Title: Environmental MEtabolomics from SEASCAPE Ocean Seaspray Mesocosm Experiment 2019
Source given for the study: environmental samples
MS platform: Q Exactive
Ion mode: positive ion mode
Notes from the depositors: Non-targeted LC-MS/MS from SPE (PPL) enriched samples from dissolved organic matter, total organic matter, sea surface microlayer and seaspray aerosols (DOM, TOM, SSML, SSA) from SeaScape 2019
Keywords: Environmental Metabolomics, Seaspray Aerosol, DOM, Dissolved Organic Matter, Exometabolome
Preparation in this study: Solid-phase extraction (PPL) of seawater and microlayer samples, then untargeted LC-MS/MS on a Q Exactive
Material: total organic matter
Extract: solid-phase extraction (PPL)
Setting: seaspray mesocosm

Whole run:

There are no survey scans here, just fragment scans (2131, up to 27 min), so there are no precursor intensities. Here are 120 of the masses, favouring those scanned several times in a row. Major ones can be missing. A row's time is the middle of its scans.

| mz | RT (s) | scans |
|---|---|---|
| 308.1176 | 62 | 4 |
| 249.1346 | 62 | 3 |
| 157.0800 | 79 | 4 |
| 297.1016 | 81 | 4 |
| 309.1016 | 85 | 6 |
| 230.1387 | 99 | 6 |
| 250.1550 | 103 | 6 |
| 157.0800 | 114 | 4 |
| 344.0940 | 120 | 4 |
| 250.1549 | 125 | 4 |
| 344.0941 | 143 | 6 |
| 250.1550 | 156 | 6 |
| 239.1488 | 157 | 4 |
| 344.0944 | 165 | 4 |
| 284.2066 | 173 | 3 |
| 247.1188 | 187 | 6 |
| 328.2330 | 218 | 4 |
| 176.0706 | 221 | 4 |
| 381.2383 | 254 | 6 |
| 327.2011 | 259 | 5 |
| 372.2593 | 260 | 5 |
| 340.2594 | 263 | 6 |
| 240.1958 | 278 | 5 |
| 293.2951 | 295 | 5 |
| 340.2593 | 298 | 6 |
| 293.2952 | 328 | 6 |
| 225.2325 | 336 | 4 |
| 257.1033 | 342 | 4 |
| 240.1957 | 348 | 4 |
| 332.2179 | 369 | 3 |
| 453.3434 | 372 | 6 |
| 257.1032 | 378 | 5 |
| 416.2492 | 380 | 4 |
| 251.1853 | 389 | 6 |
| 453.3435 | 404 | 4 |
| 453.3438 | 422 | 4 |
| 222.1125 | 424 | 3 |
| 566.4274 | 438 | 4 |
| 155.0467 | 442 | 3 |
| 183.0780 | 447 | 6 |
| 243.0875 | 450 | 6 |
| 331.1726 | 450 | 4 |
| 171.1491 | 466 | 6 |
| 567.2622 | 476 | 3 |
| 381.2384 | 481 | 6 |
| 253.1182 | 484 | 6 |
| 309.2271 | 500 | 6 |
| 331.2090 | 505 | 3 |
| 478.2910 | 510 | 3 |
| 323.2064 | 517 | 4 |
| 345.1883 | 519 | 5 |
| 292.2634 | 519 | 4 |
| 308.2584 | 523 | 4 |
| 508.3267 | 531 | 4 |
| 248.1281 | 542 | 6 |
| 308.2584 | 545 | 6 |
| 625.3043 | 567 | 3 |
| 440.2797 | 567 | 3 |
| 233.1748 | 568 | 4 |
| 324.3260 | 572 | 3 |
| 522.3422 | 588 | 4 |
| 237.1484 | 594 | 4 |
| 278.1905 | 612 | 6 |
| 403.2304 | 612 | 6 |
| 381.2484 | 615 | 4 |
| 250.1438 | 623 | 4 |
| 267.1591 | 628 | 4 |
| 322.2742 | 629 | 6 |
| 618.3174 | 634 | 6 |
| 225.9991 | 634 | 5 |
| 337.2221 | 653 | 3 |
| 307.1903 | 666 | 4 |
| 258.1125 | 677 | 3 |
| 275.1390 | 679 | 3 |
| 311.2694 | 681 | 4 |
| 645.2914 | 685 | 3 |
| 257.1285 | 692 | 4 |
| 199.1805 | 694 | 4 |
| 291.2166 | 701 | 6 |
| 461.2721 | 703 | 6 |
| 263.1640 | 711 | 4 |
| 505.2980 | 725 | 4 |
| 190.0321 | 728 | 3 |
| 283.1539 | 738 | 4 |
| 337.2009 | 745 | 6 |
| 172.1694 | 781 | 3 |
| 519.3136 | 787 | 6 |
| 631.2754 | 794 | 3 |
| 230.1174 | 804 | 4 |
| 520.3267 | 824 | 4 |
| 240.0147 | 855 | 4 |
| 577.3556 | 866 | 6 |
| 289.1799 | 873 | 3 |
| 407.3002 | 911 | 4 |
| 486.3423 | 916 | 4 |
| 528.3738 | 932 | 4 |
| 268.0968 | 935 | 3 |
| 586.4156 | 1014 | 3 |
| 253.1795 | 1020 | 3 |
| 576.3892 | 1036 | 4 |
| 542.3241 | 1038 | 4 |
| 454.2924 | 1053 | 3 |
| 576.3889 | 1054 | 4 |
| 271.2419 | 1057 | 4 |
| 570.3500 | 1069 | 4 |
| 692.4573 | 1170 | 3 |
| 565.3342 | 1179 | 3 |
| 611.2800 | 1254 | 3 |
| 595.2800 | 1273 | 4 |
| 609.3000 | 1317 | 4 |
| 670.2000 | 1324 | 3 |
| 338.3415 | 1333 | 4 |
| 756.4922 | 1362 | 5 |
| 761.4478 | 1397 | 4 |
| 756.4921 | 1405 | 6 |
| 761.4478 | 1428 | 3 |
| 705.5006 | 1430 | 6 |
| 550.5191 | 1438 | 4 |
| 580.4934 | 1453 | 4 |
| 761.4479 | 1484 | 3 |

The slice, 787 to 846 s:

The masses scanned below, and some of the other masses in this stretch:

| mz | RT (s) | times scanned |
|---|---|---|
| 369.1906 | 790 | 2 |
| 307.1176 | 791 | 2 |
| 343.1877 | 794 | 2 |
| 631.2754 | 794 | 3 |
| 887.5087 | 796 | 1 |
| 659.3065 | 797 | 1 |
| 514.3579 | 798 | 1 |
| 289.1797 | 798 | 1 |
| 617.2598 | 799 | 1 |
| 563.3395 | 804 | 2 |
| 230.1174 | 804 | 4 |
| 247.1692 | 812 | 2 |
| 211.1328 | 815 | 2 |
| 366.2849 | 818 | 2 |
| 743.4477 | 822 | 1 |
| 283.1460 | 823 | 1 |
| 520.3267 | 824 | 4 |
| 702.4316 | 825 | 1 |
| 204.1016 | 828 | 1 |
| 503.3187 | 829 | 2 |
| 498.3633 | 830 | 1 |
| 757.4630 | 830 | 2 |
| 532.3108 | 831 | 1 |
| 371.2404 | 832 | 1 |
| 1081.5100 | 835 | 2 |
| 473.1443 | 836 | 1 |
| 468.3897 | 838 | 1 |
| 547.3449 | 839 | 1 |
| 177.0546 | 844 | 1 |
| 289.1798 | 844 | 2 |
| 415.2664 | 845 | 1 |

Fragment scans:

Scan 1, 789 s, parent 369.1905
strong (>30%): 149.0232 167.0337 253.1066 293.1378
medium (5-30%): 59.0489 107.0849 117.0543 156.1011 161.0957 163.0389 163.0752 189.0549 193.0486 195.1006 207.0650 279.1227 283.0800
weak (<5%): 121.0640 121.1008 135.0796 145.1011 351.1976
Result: Likely formula C19H28O7 ([M+H]+, ion C19H29O7+). (p = 0.76).
Annotated peaks: 59.0489 C3H7O+; 107.0849 C8H11+; 117.0543 C5H9O3+; 121.0640 C8H9O+; 121.1008 C9H13+; 135.0796 C9H11O+; 145.1011 C11H13+; 149.0232 C8H5O3+; 161.0957 C11H13O+; 163.0389 C9H7O3+; 163.0752 C10H11O2+; 167.0337 C8H7O4+; 189.0549 C11H9O3+; 193.0486 C10H9O4+; 195.1006 C11H15O3+; 207.0650 C11H11O4+; 253.1066 C13H17O5+; 279.1227 C15H19O5+; 293.1378 C16H21O5+

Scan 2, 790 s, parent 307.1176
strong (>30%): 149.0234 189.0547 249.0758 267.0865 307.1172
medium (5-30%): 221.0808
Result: Ion formula probably C16H19O6+. (p = 0.72).
Annotated peaks: 149.0234 C8H5O3+; 189.0547 C11H9O3+; 221.0808 C12H13O4+; 249.0758 C13H13O5+; 267.0865 C13H15O6+; 307.1172 C16H19O6+ precursor

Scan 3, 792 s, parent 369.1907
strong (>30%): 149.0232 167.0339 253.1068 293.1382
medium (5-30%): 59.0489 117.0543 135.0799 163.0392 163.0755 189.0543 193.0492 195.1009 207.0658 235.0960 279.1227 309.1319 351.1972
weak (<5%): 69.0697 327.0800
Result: Ion formula probably C19H29O7+. (p = 0.85).
Annotated peaks: 59.0489 C3H7O+; 69.0697 C5H9+; 117.0543 C5H9O3+; 135.0799 C9H11O+; 149.0232 C8H5O3+; 163.0392 C9H7O3+; 163.0755 C10H11O2+; 167.0339 C8H7O4+; 189.0543 C11H9O3+; 193.0492 C10H9O4+; 195.1009 C11H15O3+; 207.0658 C11H11O4+; 235.0960 C13H15O4+; 253.1068 C13H17O5+; 279.1227 C15H19O5+; 293.1382 C16H21O5+

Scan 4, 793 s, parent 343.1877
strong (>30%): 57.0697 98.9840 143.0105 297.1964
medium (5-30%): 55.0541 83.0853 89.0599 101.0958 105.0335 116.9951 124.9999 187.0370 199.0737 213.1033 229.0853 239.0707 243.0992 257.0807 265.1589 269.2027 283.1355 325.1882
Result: Ion formula probably C14H32O7P+. (p = 0.82).
Annotated peaks: 55.0541 C4H7+; 57.0697 C4H9+; 83.0853 C6H11+; 89.0599 C4H9O2+; 98.9840 H4O4P+; 101.0958 C6H13O+; 105.0335 C7H5O+; 124.9999 C2H6O4P+; 143.0105 C2H8O5P+; 187.0370 C4H12O6P+; 199.0737 C6H16O5P+; 243.0992 C8H20O6P+

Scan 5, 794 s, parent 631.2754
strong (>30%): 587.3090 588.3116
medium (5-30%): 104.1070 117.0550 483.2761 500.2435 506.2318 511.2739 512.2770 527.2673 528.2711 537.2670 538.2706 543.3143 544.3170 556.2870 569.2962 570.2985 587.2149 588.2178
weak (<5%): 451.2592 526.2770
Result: By mass alone: 117.0550 C5H9O3+, 104.1070 C5H14NO+.

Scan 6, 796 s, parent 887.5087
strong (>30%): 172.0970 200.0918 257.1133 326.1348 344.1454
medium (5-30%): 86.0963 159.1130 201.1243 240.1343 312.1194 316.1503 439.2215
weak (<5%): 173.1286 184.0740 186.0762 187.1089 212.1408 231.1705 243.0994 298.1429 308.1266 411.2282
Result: By mass alone: 172.0970 C8H14NO3+, 159.1130 C7H15N2O2+, 86.0963 C5H12N+.

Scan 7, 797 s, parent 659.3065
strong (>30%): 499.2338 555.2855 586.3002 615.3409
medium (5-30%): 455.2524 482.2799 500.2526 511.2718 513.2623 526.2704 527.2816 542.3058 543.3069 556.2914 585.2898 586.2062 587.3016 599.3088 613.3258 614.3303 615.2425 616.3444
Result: Ion formula probably C36H43N4O8+. This scan alone may not settle the call.

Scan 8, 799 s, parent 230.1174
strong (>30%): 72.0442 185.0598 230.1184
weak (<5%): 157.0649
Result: Likely formula C14H15NO2 ([M+H]+, ion C14H16NO2+). (p = 1.00).
Annotated peaks: 72.0442 C3H6NO+; 157.0649 C11H9O+; 185.0598 C12H9O2+; 230.1184 C14H16NO2+ precursor
Possible structures for C14H15NO2 [M+H]+ (probability): Cc1oc(-c2ccccc2)cc1C(=O)N(C)C (in silico) 0.15; not listed 0.85

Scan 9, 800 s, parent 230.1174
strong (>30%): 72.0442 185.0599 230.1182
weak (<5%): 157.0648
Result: Likely formula C14H15NO2 ([M+H]+, ion C14H16NO2+). (p = 1.00).
Annotated peaks: 72.0442 C3H6NO+; 185.0599 C12H9O2+; 230.1182 C14H16NO2+ precursor
Possible structures for C14H15NO2 [M+H]+ (probability): Cc1oc(-c2ccccc2)cc1C(=O)N(C)C (in silico) 0.15; not listed 0.85

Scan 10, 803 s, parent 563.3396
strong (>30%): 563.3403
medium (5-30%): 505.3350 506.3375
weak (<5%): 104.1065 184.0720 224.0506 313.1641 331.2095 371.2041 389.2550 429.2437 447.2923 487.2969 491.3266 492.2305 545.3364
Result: Likely formula C26H52O11 ([M+Na]+, ion C26H52NaO11+). (p = 0.80).
Annotated peaks: 331.2095 C15H32NaO6+; 371.2041 C17H32NaO7+; 447.2923 C21H44NaO8+; 505.3350 C24H50NaO9+; 563.3403 C26H52NaO11+ precursor
Possible structures for C26H52O11 [M+Na]+ (probability): CC(O)COC(C)COC(C)COC(C)COC(C)COC(C)COC(C)COC(C)COCC(=O)O (in silico) 0.09; CC(CO)OCC(C)OCC(C)OCC(C)OCC(C)OCC(C)OCC(C)OCC(C)OCC(=O)O (in silico) 0.06; not listed 0.85

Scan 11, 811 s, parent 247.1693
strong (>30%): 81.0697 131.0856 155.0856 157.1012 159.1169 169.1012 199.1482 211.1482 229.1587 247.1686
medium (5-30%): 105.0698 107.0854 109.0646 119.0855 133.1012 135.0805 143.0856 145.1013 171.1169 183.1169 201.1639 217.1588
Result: Composition C16H23O2+; not identified further. (p = 0.99).
Annotated peaks: 81.0697 C6H9+; 105.0698 C8H9+; 107.0854 C8H11+; 109.0646 C7H9O+; 119.0855 C9H11+; 131.0856 C10H11+; 133.1012 C10H13+; 135.0805 C9H11O+; 143.0856 C11H11+; 145.1013 C11H13+; 157.1012 C12H13+; 159.1169 C12H15+; 169.1012 C13H13+; 171.1169 C13H15+; 183.1169 C14H15+; 199.1482 C15H19+; 201.1639 C15H21+; 211.1482 C16H19+; 217.1588 C15H21O+; 229.1587 C16H21O+; 247.1686 C16H23O2+ precursor

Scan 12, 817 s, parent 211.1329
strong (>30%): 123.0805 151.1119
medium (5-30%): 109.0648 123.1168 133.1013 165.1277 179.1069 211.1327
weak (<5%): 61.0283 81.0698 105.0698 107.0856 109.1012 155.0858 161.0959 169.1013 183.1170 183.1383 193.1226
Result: Composition C12H19O3+; not identified further. (p = 1.00).
Annotated peaks: 109.0648 C7H9O+; 123.0805 C8H11O+; 123.1168 C9H15+; 133.1013 C10H13+; 151.1119 C10H15O+; 165.1277 C11H17O+; 179.1069 C11H15O2+; 211.1327 C12H19O3+ precursor

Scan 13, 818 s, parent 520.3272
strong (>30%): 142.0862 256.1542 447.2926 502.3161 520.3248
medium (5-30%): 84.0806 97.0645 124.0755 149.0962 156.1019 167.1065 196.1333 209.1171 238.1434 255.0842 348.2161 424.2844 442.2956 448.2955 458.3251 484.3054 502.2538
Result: Composition C29H46NO7+; not identified further. (p = 0.93).
Annotated peaks: 84.0806 C5H10N+; 97.0645 C6H9O+; 124.0755 C7H10NO+; 142.0862 C7H12NO2+; 149.0962 C10H13O+; 156.1019 C8H14NO2+; 167.1065 C10H15O2+; 196.1333 C11H18NO2+; 209.1171 C12H17O3+; 238.1434 C13H20NO3+; 256.1542 C13H22NO4+; 348.2161 C20H30NO4+; 424.2844 C27H38NO3+; 442.2956 C27H40NO4+; 458.3251 C28H44NO4+; 484.3054 C29H42NO5+; 502.3161 C29H44NO6+; 520.3248 C29H46NO7+ precursor

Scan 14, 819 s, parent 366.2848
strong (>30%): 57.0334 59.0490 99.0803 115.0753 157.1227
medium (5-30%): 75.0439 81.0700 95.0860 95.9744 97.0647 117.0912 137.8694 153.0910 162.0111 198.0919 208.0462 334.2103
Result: Likely formula C18H36O6 ([M+NH4]+, ion C18H40NO6+). (p = 0.96).
Annotated peaks: 57.0334 C3H5O+; 59.0490 C3H7O+; 75.0439 C3H7O2+; 81.0700 C6H9+; 95.0860 C7H11+; 97.0647 C6H9O+; 99.0803 C6H11O+; 115.0753 C6H11O2+; 117.0912 C6H13O2+; 153.0910 C9H13O2+; 157.1227 C9H17O2+
Possible structures for C18H36O6 [M+NH4]+ (probability): C=CCOCC(C)OCC(C)OCC(C)OCC(C)OCC(C)O 0.38; C=CCOC(C)COC(C)COC(C)COC(C)COC(C)CO 0.17; CC1COC(C)COC(C)COC(C)COC(C)COC(C)CO1 0.16; not listed 0.29

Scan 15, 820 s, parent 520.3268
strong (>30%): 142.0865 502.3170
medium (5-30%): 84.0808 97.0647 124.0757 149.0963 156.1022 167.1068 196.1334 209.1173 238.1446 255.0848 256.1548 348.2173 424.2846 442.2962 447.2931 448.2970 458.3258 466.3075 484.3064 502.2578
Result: Composition C29H46NO7+; not identified further. (p = 0.93).
Annotated peaks: 84.0808 C5H10N+; 97.0647 C6H9O+; 124.0757 C7H10NO+; 142.0865 C7H12NO2+; 149.0963 C10H13O+; 156.1022 C8H14NO2+; 167.1068 C10H15O2+; 196.1334 C11H18NO2+; 209.1173 C12H17O3+; 238.1446 C13H20NO3+; 256.1548 C13H22NO4+; 348.2173 C20H30NO4+; 424.2846 C27H38NO3+; 442.2962 C27H40NO4+; 458.3258 C28H44NO4+; 484.3064 C29H42NO5+; 502.3170 C29H44NO6+

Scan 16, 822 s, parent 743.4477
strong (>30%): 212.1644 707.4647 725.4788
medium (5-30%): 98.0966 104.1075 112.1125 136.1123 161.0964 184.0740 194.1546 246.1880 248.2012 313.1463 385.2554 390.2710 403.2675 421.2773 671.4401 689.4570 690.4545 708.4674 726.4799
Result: Ion formula probably C41H63N2O10+. This scan alone may not settle the call. (p = 0.78).
Annotated peaks: 98.0966 C6H12N+; 104.1075 C5H14NO+; 112.1125 C7H14N+; 136.1123 C9H14N+; 161.0964 C11H13O+; 194.1546 C12H20NO+; 212.1644 C12H22NO2+; 248.2012 C16H26NO+; 313.1463 C22H19NO+•; 385.2554 C16H37N2O8+; 671.4401 C39H61NO8+•

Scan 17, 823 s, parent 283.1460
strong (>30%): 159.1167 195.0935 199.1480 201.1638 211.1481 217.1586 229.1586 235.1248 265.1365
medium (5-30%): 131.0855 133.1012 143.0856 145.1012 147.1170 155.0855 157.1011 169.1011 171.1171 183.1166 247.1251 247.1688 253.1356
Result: Mass differences fit H2O to 265.1365, CH2O to 253.1356, HCl to 247.1688, 2 H2O to 247.1251. By mass alone: 171.1171 C13H15+, 169.1011 C13H13+, 159.1167 C12H15+, 157.1011 C12H13+, 155.0855 C12H11+, 147.1170 C11H15+, 145.1012 C11H13+, 143.0856 C11H11+, 133.1012 C10H13+, 131.0855 C10H11+. Candidate ion formulas, none certain: C16H24ClO2+ 0.35.

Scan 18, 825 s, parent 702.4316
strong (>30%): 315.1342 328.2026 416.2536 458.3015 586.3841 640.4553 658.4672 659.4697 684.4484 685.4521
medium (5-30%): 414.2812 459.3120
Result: Likely formula C38H59N3O9 ([M+H]+, ion C38H60N3O9+). This scan alone may not settle the call. (p = 0.73).
Annotated peaks: 315.1342 C17H19N2O4+; 328.2026 C19H26N3O2+; 414.2812 C17H40N3O8+; 416.2536 C23H34N3O4+; 458.3015 C26H40N3O4+; 459.3120 C31H41NO2+•; 586.3841 C33H52N3O6+

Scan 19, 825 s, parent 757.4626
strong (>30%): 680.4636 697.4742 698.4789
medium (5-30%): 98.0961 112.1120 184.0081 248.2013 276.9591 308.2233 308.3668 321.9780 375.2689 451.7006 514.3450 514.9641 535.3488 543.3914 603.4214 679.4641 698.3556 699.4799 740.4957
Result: Ion formula probably C42H65N2O10+. This scan alone may not settle the call.

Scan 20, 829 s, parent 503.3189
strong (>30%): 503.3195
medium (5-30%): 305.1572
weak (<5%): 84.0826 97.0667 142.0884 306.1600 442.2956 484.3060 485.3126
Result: Likely formula C24H48O9 ([M+Na]+, ion C24H48NaO9+). Another ion of the same compound would help confirm this. (p = 0.80).
Annotated peaks: 305.1572 C12H26NaO7+; 503.3195 C24H48NaO9+ precursor

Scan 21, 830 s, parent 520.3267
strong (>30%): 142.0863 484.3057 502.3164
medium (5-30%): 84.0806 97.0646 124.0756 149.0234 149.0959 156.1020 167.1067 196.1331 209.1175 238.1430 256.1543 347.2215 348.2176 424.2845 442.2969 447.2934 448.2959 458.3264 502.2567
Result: Composition C29H46NO7+; not identified further. (p = 0.93).
Annotated peaks: 84.0806 C5H10N+; 97.0646 C6H9O+; 124.0756 C7H10NO+; 142.0863 C7H12NO2+; 149.0234 C8H5O3+; 149.0959 C10H13O+; 156.1020 C8H14NO2+; 167.1067 C10H15O2+; 196.1331 C11H18NO2+; 209.1175 C12H17O3+; 238.1430 C13H20NO3+; 256.1543 C13H22NO4+; 347.2215 C21H31O4+; 348.2176 C20H30NO4+; 424.2845 C27H38NO3+; 458.3264 C28H44NO4+; 484.3057 C29H42NO5+; 502.3164 C29H44NO6+

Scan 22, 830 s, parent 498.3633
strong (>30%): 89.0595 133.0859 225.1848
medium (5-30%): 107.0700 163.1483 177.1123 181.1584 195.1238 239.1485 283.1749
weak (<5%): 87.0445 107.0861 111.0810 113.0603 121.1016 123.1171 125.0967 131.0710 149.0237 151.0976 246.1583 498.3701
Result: Appears at about the same time as scan 20, and together they fit one molecule, C24H48O9, as [M+Na]+ there and [M+NH4]+ here. The ion is then C24H52NO9+.
Annotated peaks: 87.0445 C4H7O2+; 89.0595 C4H9O2+; 107.0700 C4H11O3+; 107.0861 C8H11+; 123.1171 C9H15+; 125.0967 C8H13O+; 133.0859 C6H13O3+; 149.0237 C8H5O3+; 163.1483 C12H19+; 177.1123 C8H17O4+; 181.1584 C12H21O+; 225.1848 C14H25O2+; 239.1485 C10H23O6+; 283.1749 C12H27O7+

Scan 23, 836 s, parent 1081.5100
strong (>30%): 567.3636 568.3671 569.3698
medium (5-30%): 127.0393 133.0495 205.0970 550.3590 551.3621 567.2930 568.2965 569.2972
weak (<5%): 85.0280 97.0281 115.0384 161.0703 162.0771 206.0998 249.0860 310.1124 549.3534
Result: By mass alone: 133.0495 C5H9O4+, 127.0393 C6H7O3+.

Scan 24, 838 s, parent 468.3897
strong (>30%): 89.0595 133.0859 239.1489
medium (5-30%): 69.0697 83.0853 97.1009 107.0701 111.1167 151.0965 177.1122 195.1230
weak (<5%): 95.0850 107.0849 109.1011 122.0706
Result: Likely formula C24H50O7 ([M+NH4]+, ion C24H54NO7+). (p = 0.89).
Annotated peaks: 69.0697 C5H9+; 83.0853 C6H11+; 97.1009 C7H13+; 107.0701 C4H11O3+; 111.1167 C8H15+; 151.0965 C6H15O4+; 195.1230 C8H19O5+; 239.1489 C10H23O6+
Possible structures for C24H50O7 [M+NH4]+ (probability): OCCCCCCCCCCCCCCOCCOCCOCCOCCOCCO (in silico) 0.08; CCCCCCCCCCCCC(O)COCCOCCOCCOCCOCCO 0.06; Hexaethylene glycol monododecyl ether, CCCCCCCCCCCCOCCOCCOCCOCCOCCOCCO 0.04; not listed 0.82

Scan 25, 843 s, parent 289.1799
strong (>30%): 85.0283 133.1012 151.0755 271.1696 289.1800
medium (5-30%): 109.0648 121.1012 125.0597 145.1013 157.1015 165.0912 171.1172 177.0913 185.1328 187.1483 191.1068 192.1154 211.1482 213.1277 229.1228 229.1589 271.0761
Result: Composition C18H25O3+; not identified further. (p = 1.00).
Annotated peaks: 85.0283 C4H5O2+; 109.0648 C7H9O+; 121.1012 C9H13+; 125.0597 C7H9O2+; 133.1012 C10H13+; 145.1013 C11H13+; 151.0755 C9H11O2+; 157.1015 C12H13+; 165.0912 C10H13O2+; 171.1172 C13H15+; 177.0913 C11H13O2+; 185.1328 C14H17+; 187.1483 C14H19+; 191.1068 C12H15O2+; 211.1482 C16H19+; 213.1277 C15H17O+; 229.1228 C15H17O2+; 229.1589 C16H21O+; 271.1696 C18H23O2+; 289.1800 C18H25O3+ precursor

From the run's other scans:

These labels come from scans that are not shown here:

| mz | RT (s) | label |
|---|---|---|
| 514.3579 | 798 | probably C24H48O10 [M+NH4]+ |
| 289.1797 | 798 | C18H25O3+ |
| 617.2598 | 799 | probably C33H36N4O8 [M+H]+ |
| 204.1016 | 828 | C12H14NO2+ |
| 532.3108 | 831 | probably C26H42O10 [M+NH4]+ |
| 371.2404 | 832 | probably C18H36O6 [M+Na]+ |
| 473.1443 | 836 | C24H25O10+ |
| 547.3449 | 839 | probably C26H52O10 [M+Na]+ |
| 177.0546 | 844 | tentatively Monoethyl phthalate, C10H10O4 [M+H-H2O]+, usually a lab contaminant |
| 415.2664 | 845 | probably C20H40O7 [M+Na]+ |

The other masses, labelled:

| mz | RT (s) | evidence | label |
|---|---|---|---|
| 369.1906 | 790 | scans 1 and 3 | probably C19H28O7 [M+H]+ |
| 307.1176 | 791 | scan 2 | tentatively C16H19O6+ |
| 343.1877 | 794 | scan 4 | tentatively C14H32O7P+ |
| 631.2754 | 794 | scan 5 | unlabelled |
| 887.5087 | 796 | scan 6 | unlabelled |
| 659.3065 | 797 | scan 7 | tentatively C36H43N4O8+ |
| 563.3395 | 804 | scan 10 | probably C26H52O11 [M+Na]+ |
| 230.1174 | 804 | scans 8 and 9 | probably C14H15NO2 [M+H]+ |
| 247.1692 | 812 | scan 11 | C16H23O2+ |
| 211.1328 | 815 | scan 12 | C12H19O3+ |
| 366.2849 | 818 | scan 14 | probably C18H36O6 [M+NH4]+ |
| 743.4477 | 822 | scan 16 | tentatively C41H63N2O10+ |
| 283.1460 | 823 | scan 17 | unlabelled |
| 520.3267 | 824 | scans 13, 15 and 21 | C29H46NO7+ |
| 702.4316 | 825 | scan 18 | probably C38H59N3O9 [M+H]+ |
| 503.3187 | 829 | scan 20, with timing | probably [M+Na]+ of the molecule that gives 498.3633 (C24H48O9) |
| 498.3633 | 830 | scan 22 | probably C24H48O9 [M+NH4]+ |
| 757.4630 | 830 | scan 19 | tentatively C42H65N2O10+ |
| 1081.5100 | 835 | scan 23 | unlabelled |
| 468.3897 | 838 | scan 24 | probably C24H50O7 [M+NH4]+ |
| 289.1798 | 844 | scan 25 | C18H25O3+ |

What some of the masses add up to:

- At 830 s, 2 masses probably come from one molecule, C24H48O9: 498.3633 [M+NH4]+ and 503.3187 [M+Na]+.